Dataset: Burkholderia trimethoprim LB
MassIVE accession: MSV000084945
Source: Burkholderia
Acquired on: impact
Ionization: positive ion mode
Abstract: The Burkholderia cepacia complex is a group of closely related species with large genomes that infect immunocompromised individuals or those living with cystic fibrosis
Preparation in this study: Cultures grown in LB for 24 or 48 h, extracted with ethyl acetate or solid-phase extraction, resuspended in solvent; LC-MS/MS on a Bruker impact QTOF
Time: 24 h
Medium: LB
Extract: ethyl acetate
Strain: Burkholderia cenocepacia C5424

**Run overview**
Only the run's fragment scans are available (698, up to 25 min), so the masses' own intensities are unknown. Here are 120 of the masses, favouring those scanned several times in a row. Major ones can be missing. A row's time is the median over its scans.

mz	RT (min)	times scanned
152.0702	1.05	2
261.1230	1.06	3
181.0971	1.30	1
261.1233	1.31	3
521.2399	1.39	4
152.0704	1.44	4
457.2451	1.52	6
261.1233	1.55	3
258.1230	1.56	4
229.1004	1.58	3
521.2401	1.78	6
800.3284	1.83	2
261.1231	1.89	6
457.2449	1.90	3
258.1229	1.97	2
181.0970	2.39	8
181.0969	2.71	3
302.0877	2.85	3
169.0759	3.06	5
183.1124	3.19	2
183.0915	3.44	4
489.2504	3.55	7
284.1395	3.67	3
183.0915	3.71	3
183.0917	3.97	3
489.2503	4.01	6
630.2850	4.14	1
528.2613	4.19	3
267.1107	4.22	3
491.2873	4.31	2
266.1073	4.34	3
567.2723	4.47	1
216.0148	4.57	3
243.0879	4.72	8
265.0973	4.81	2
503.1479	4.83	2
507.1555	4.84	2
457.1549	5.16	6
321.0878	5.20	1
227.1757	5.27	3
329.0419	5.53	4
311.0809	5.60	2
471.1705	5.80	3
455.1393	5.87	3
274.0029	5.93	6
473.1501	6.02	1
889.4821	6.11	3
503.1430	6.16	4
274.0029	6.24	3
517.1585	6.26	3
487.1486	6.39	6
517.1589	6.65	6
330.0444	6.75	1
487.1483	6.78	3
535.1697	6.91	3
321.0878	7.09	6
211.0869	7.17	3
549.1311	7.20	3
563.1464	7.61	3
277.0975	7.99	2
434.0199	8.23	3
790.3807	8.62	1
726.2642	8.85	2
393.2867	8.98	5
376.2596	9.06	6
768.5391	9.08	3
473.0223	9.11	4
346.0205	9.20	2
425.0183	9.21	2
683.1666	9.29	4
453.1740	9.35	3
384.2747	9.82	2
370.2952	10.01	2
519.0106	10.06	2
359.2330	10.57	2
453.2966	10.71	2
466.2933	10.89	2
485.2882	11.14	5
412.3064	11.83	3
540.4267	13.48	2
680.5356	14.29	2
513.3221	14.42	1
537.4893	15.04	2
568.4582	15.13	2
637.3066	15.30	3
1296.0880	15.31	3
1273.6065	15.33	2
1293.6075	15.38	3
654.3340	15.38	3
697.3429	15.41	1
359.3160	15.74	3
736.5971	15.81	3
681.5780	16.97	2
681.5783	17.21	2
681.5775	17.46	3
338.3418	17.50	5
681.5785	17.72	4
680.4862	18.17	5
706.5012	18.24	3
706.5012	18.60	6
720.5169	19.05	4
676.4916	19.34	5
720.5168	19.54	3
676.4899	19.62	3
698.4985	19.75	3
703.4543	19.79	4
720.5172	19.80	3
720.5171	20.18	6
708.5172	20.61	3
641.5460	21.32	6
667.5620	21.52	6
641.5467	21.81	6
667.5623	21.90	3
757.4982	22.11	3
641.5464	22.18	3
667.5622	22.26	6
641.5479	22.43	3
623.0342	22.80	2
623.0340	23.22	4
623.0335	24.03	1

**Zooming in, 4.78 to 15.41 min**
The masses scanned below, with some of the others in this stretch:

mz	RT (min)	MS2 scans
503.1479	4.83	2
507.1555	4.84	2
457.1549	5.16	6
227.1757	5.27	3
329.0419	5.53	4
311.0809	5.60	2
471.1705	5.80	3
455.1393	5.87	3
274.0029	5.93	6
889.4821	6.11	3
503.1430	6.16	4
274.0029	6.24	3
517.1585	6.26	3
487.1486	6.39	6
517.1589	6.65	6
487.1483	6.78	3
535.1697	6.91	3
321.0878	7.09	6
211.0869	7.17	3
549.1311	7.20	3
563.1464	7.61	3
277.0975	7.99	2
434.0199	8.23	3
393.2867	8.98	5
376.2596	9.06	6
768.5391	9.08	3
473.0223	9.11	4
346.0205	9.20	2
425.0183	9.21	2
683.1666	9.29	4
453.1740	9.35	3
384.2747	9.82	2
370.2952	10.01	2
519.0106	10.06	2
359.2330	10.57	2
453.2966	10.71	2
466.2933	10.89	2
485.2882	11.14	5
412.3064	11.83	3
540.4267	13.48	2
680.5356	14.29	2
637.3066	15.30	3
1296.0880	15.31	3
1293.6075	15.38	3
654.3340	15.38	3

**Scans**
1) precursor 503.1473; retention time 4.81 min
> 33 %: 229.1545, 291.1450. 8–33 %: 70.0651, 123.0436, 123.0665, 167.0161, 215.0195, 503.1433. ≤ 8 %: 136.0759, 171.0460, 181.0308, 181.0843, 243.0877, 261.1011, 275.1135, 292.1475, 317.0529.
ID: Small ions: 136.0759 C8H10NO+, 70.0651 C4H8N+. No formula scored well. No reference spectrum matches.

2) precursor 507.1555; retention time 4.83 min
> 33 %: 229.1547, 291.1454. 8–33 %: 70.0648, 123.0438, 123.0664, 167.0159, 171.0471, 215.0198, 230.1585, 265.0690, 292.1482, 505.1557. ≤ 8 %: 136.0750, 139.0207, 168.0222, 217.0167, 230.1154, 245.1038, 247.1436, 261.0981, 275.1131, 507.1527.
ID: Small ions: 123.0438 C7H7O2+, 70.0648 C4H8N+. No formula scored well. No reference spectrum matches.

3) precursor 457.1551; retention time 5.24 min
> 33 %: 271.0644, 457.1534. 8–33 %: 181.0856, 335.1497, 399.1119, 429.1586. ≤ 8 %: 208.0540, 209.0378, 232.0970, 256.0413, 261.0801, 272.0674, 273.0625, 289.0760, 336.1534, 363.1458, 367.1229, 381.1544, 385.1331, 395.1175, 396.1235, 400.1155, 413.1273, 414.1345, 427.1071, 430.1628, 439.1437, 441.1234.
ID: Ion C22H25N4O5S+, likely [M+H]+ of C22H24N4O5S; structure open.
Fragment ions:
  457.1534 = C22H25N4O5S+ precursor
  429.1586 = C21H25N4O4S+ loss of CO
  413.1273 = C20H21N4O4S+ loss of C2H4O
  399.1119 = C19H19N4O4S+ loss of C3H6O
  395.1175 = C20H19N4O3S+ loss of C2H6O2
  381.1544 = C20H21N4O4+ loss of C2H4OS
  335.1497 = C19H19N4O2+
  271.0644 = C13H11N4OS+
  261.0801 = C12H13N4OS+
  232.0970 = C13H14NO3+
  208.0540 = C9H10N3OS+
  181.0856 = C10H13O3+

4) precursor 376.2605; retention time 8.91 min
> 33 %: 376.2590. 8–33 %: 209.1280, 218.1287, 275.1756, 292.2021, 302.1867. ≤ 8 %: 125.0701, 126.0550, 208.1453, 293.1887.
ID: [M+H]+ of C21H33N3O3, probably CC(C)(C)C(=O)Nc1cc(NC(=O)C(C)(C)C)cc(NC(=O)C(C)(C)C)c1.
Chance of each structure for C21H33N3O3 [M+H]+:
  CC(C)(C)C(=O)Nc1cc(NC(=O)C(C)(C)C)cc(NC(=O)C(C)(C)C)c1: 0.70
  other: 0.30
Fragment ions:
  376.2590 = C21H34N3O3+ precursor
  292.2021 = C16H26N3O2+ from *Nc1cc(NC(=O)C(C)(C)C)cc(NC(=O)C(C)(C)C)c1
  275.1756 = C16H23N2O2+ from *c1cc(NC(=O)C(C)(C)C)cc(NC(=O)C(C)(C)C)c1
  218.1287 = C12H16N3O+
  209.1280 = C11H17N2O2+
  208.1453 = C13H20O2+•
  126.0550 = C6H8NO2+
  125.0701 = C6H9N2O+

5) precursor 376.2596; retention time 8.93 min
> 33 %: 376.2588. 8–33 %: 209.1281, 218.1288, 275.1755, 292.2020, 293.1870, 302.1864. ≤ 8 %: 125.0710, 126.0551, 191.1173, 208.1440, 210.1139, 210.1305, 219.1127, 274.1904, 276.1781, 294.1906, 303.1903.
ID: [M+H]+ of C21H33N3O3, probably CC(C)(C)C(=O)Nc1cc(NC(=O)C(C)(C)C)cc(NC(=O)C(C)(C)C)c1.
Chance of each structure for C21H33N3O3 [M+H]+:
  CC(C)(C)C(=O)Nc1cc(NC(=O)C(C)(C)C)cc(NC(=O)C(C)(C)C)c1: 0.71
  other: 0.29
Fragment ions:
  376.2588 = C21H34N3O3+ precursor
  302.1864 = C17H24N3O2+ loss of C4H10O
  293.1870 = C19H23N3+•
  292.2020 = C16H26N3O2+ from *Nc1cc(NC(=O)C(C)(C)C)cc(NC(=O)C(C)(C)C)c1
  275.1755 = C16H23N2O2+ from *c1cc(NC(=O)C(C)(C)C)cc(NC(=O)C(C)(C)C)c1
  274.1904 = C16H24N3O+
  219.1127 = C12H15N2O2+
  218.1288 = C12H16N3O+
  209.1281 = C11H17N2O2+
  208.1440 = C11H18N3O+
  191.1173 = C11H15N2O+
  126.0551 = C6H8NO2+
  125.0710 = C6H9N2O+

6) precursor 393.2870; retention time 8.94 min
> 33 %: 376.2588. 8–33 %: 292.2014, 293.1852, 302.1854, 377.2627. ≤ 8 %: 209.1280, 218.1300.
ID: Comes out with scan 4, and together they fit one molecule, C21H33N3O3, as [M+H]+ there and [M+NH4]+ here. [M+NH4]+ of C21H33N3O3; best candidate, uncertain: CC(C)(C)C(=O)Nc1cc(NC(=O)C(C)(C)C)cc(NC(=O)C(C)(C)C)c1.
Chance of each structure for C21H33N3O3 [M+NH4]+:
  CC(C)(C)C(=O)Nc1cc(NC(=O)C(C)(C)C)cc(NC(=O)C(C)(C)C)c1: 0.51
  N-[3,5-bis(2-methylbutanoylamino)phenyl]-2-methylbutanamide, CCC(C)C(=O)Nc1cc(NC(=O)C(C)CC)cc(NC(=O)C(C)CC)c1: 0.05
  other: 0.44
Fragment ions:
  376.2588 = C21H34N3O3+ loss of NH3
  302.1854 = C19H26O3+•
  293.1852 = C16H25N2O3+
  292.2014 = C16H26N3O2+
  209.1280 = C11H17N2O2+

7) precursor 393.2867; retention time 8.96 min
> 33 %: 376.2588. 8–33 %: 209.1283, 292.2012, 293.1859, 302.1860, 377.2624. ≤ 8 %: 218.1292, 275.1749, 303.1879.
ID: Comes out with scan 4, and together they fit one molecule, C21H33N3O3, as [M+H]+ there and [M+NH4]+ here. [M+NH4]+ of C21H33N3O3; best candidate, uncertain: CC(C)(C)C(=O)Nc1cc(NC(=O)C(C)(C)C)cc(NC(=O)C(C)(C)C)c1.
Chance of each structure for C21H33N3O3 [M+NH4]+:
  CC(C)(C)C(=O)Nc1cc(NC(=O)C(C)(C)C)cc(NC(=O)C(C)(C)C)c1: 0.51
  N-[3,5-bis(2-methylbutanoylamino)phenyl]-2-methylbutanamide, CCC(C)C(=O)Nc1cc(NC(=O)C(C)CC)cc(NC(=O)C(C)CC)c1: 0.05
  other: 0.44
Fragment ions:
  376.2588 = C21H34N3O3+ loss of NH3
  302.1860 = C19H26O3+•
  293.1859 = C16H25N2O3+
  292.2012 = C16H26N3O2+
  209.1283 = C11H17N2O2+

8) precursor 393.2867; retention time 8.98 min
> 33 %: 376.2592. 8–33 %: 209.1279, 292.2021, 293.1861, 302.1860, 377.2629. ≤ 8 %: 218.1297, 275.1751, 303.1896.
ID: Comes out with scan 4, and the two masses fit one molecule, C21H33N3O3, as [M+H]+ there and [M+NH4]+ here. [M+NH4]+ of C21H33N3O3; best candidate, uncertain: CC(C)(C)C(=O)Nc1cc(NC(=O)C(C)(C)C)cc(NC(=O)C(C)(C)C)c1.
Chance of each structure for C21H33N3O3 [M+NH4]+:
  CC(C)(C)C(=O)Nc1cc(NC(=O)C(C)(C)C)cc(NC(=O)C(C)(C)C)c1: 0.51
  N-[3,5-bis(2-methylbutanoylamino)phenyl]-2-methylbutanamide, CCC(C)C(=O)Nc1cc(NC(=O)C(C)CC)cc(NC(=O)C(C)CC)c1: 0.05
  other: 0.44
Fragment ions:
  376.2592 = C21H34N3O3+ loss of NH3
  302.1860 = C19H26O3+•
  293.1861 = C16H25N2O3+
  292.2021 = C16H26N3O2+
  275.1751 = C16H23N2O2+
  209.1279 = C11H17N2O2+

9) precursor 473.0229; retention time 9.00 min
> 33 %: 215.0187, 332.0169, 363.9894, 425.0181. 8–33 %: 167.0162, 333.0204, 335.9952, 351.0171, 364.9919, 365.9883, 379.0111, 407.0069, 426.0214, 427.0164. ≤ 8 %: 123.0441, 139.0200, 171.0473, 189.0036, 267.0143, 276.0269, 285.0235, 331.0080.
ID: Likely iron adduct ion: FeC14H20NO12Na+.

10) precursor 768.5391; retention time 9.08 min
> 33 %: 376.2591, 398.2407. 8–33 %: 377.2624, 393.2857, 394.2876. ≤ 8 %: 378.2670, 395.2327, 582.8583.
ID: Comes out with scan 4, and together they fit one molecule, C21H33N3O3, as [M+H]+ there and [2M+NH4]+ here. So this ion is probably C42H70N7O6+.
Fragment ions:
  393.2857 = C21H37N4O3+
  376.2591 = C21H34N3O3+

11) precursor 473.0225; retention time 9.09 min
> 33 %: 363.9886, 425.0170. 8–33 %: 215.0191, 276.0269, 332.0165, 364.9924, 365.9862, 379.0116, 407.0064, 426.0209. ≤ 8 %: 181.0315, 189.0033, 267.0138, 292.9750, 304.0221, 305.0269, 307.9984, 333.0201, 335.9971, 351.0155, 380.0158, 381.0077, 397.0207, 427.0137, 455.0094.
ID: Likely iron adduct ion: FeC14H20NO12Na+.

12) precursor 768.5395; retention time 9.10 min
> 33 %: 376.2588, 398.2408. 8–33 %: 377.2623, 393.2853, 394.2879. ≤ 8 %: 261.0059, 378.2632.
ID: Elutes with scan 4, and the two masses fit one molecule, C21H33N3O3, as [M+H]+ there and [2M+NH4]+ here. [2M+NH4]+ of C21H33N3O3; best candidate, uncertain: CC(C)(C)C(=O)Nc1cc(NC(=O)C(C)(C)C)cc(NC(=O)C(C)(C)C)c1. Another ion of the same compound would help confirm this.
Fragment ions:
  393.2853 = C21H37N4O3+
  376.2588 = C21H34N3O3+

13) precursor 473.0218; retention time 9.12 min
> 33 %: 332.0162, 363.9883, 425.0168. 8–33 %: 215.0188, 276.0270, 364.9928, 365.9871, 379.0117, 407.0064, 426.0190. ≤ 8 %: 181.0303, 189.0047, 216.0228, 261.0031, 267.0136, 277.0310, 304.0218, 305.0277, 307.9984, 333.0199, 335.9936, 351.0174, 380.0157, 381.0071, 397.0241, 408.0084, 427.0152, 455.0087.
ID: Likely iron adduct ion: FeC14H20NO12Na+.

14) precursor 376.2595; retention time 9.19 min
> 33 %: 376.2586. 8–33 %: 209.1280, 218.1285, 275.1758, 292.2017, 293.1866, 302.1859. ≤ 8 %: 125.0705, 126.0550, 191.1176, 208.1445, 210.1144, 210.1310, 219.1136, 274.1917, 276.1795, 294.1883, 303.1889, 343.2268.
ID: [M+H]+ of C21H33N3O3, probably CC(C)(C)C(=O)Nc1cc(NC(=O)C(C)(C)C)cc(NC(=O)C(C)(C)C)c1. Likely class: Benzene and substituted derivatives.
Chance of each structure for C21H33N3O3 [M+H]+:
  CC(C)(C)C(=O)Nc1cc(NC(=O)C(C)(C)C)cc(NC(=O)C(C)(C)C)c1: 0.71
  other: 0.29
Fragment ions:
  376.2586 = C21H34N3O3+ precursor
  302.1859 = C17H24N3O2+ loss of C4H10O
  293.1866 = C16H25N2O3+ loss of C5H9N
  292.2017 = C16H26N3O2+ from *Nc1cc(NC(=O)C(C)(C)C)cc(NC(=O)C(C)(C)C)c1
  275.1758 = C16H23N2O2+ from *c1cc(NC(=O)C(C)(C)C)cc(NC(=O)C(C)(C)C)c1
  274.1917 = C16H24N3O+
  218.1285 = C12H16N3O+
  209.1280 = C11H17N2O2+
  208.1445 = C11H18N3O+
  191.1176 = C11H15N2O+
  126.0550 = C6H8NO2+
  125.0705 = C6H9N2O+

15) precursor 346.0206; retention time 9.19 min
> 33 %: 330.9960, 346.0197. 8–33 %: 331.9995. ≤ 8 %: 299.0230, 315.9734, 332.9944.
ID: Formula candidates: C16H12NO4S2+, score 0.09. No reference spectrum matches.

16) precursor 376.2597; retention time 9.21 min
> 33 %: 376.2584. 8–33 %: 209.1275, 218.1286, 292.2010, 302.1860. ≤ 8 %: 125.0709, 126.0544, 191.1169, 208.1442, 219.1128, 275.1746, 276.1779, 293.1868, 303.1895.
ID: [M+H]+ of C21H33N3O3, probably CC(C)(C)C(=O)Nc1cc(NC(=O)C(C)(C)C)cc(NC(=O)C(C)(C)C)c1. Likely class: Benzene and substituted derivatives.
Chance of each structure for C21H33N3O3 [M+H]+:
  CC(C)(C)C(=O)Nc1cc(NC(=O)C(C)(C)C)cc(NC(=O)C(C)(C)C)c1: 0.71
  other: 0.29
Fragment ions:
  376.2584 = C21H34N3O3+ precursor
  302.1860 = C17H24N3O2+ loss of C4H10O
  293.1868 = C16H25N2O3+ loss of C5H9N
  292.2010 = C16H26N3O2+ from *Nc1cc(NC(=O)C(C)(C)C)cc(NC(=O)C(C)(C)C)c1
  275.1746 = C16H23N2O2+ from *c1cc(NC(=O)C(C)(C)C)cc(NC(=O)C(C)(C)C)c1
  219.1128 = C12H15N2O2+
  218.1286 = C12H16N3O+
  209.1275 = C11H17N2O2+
  208.1442 = C11H18N3O+
  191.1169 = C11H15N2O+
  126.0544 = C6H8NO2+
  125.0709 = C6H9N2O+

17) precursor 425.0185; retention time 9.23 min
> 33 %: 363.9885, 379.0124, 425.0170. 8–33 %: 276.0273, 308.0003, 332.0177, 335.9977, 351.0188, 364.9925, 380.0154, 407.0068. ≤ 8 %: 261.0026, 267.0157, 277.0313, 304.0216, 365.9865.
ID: Mass differences fit H2O to 407.0068, CH2O2 to 379.0124. No formula scored well. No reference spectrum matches.

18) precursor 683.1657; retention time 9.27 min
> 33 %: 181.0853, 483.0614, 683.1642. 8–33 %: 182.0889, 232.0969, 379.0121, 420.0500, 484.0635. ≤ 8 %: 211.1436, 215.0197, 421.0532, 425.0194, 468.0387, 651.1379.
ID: Formula candidates: C20H36N4O20P+, score 0.18. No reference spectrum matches.

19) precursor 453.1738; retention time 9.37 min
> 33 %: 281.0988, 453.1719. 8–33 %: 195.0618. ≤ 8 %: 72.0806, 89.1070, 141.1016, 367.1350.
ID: [M+Na]+ of C20H30O10; best candidate, uncertain: CC1CC(=O)OC(C)CC(=O)OC(C)CC(=O)OC(C)CC(=O)OC(C)CC(=O)O1.
Chance of each structure for C20H30O10 [M+Na]+:
  CC1CC(=O)OC(C)CC(=O)OC(C)CC(=O)OC(C)CC(=O)OC(C)CC(=O)O1: 0.50
  CCC1OC(=O)C(CC)OC(=O)C(CC)OC(=O)C(CC)OC(=O)C(CC)OC1=O: 0.04
  other: 0.46
Fragment ions:
  453.1719 = C20H30NaO10+ precursor
  367.1350 = C16H24NaO8+ loss of C4H6O2
  281.0988 = C12H18NaO6+
  195.0618 = C8H12NaO4+

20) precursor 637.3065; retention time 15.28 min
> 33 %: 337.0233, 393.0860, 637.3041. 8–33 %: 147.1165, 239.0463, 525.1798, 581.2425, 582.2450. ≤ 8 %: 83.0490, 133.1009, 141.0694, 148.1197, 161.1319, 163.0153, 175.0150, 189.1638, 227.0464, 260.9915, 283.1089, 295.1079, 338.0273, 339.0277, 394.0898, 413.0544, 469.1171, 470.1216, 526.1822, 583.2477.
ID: Tentative composition C33H51O8P2+.
Chance of each structure for C33H50O8P2 [M+H]+:
  CC(C)(C)c1ccc(OP2(=O)OCC3(CO2)COP(=O)(Oc2ccc(C(C)(C)C)cc2C(C)(C)C)OC3)c(C(C)(C)C)c1: 0.47
  other: 0.53
Fragment ions:
  637.3041 = C33H51O8P2+ precursor
  581.2425 = C29H43O8P2+ loss of C4H8
  525.1798 = C25H35O8P2+
  469.1171 = C21H27O8P2+
  393.0860 = C15H23O8P2+
  337.0233 = C11H15O8P2+
  295.1079 = C15H20O4P+
  239.0463 = C11H12O4P+
  163.0153 = C5H8O4P+
  147.1165 = C11H15+
  83.0490 = C5H7O+

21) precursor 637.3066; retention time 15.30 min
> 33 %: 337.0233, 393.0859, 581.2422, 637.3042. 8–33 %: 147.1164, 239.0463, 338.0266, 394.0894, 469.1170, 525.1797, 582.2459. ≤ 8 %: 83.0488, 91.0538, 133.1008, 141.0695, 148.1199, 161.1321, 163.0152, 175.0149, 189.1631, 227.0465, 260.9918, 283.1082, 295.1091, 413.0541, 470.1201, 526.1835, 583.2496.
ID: Tentative composition C33H51O8P2+.
Chance of each structure for C33H50O8P2 [M+H]+:
  CC(C)(C)c1ccc(OP2(=O)OCC3(CO2)COP(=O)(Oc2ccc(C(C)(C)C)cc2C(C)(C)C)OC3)c(C(C)(C)C)c1: 0.47
  other: 0.53
Fragment ions:
  637.3042 = C33H51O8P2+ precursor
  581.2422 = C29H43O8P2+ loss of C4H8
  525.1797 = C25H35O8P2+
  469.1170 = C21H27O8P2+
  393.0859 = C15H23O8P2+
  337.0233 = C11H15O8P2+
  295.1091 = C15H20O4P+
  239.0463 = C11H12O4P+
  163.0152 = C5H8O4P+
  147.1164 = C11H15+
  83.0488 = C5H7O+

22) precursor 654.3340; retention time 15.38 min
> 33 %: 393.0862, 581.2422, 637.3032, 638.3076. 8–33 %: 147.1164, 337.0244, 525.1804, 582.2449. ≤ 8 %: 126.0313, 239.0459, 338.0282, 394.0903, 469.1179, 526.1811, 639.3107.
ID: Small ions: 147.1164 C11H15+. No formula scored well. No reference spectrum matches.

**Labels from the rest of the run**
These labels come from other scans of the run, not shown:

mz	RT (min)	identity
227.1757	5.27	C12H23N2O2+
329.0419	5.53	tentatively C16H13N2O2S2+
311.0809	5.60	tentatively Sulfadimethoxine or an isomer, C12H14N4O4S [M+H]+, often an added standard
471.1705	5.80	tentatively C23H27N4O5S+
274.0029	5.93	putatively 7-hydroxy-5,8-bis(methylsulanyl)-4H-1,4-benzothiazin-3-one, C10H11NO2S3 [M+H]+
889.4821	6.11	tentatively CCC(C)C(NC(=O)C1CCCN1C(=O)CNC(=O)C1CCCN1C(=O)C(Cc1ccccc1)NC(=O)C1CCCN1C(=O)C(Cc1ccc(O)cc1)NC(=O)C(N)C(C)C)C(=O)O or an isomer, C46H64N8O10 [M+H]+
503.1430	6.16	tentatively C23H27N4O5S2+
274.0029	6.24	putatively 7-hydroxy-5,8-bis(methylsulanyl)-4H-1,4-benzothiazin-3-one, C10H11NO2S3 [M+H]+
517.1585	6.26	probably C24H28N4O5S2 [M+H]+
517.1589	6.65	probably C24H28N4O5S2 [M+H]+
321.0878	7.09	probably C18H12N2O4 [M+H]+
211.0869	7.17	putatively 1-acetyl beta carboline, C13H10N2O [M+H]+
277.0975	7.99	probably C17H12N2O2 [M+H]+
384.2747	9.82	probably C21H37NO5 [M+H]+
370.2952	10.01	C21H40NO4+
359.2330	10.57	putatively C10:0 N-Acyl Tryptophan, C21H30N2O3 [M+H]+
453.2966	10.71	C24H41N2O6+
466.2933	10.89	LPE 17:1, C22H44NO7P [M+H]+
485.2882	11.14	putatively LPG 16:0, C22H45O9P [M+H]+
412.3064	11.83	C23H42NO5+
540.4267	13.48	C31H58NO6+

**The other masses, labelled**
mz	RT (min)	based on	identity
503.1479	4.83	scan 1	unknown
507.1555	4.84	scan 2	unknown
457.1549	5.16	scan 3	probably C22H24N4O5S [M+H]+
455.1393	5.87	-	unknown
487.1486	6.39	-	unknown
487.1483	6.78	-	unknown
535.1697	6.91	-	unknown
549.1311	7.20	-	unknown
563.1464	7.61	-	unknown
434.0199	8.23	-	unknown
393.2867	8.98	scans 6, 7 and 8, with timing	probably [M+NH4]+ of the molecule that gives 376.2596 (C21H33N3O3), usually a lab contaminant
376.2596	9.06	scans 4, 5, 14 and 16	likely CC(C)(C)C(=O)Nc1cc(NC(=O)C(C)(C)C)cc(NC(=O)C(C)(C)C)c1, C21H33N3O3 [M+H]+, usually a lab contaminant
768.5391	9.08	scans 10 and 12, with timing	probably [2M+NH4]+ of the molecule that gives 376.2596 (C21H33N3O3), usually a lab contaminant
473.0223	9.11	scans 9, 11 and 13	probably an iron adduct ion
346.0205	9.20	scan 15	unknown
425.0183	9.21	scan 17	unknown
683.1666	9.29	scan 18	unknown
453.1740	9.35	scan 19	tentatively CC1CC(=O)OC(C)CC(=O)OC(C)CC(=O)OC(C)CC(=O)OC(C)CC(=O)O1, C20H30O10 [M+Na]+, usually a lab contaminant
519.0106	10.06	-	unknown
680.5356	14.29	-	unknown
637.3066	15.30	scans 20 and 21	tentatively C33H51O8P2+
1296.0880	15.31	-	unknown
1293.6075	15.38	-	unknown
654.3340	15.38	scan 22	unknown

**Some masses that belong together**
- At 9.06 min, 3 masses probably come from one molecule, likely CC(C)(C)C(=O)Nc1cc(NC(=O)C(C)(C)C)cc(NC(=O)C(C)(C)C)c1 (C21H33N3O3), usually a lab contaminant: 376.2596 [M+H]+, 393.2867 [M+NH4]+ and 768.5391 [2M+NH4]+.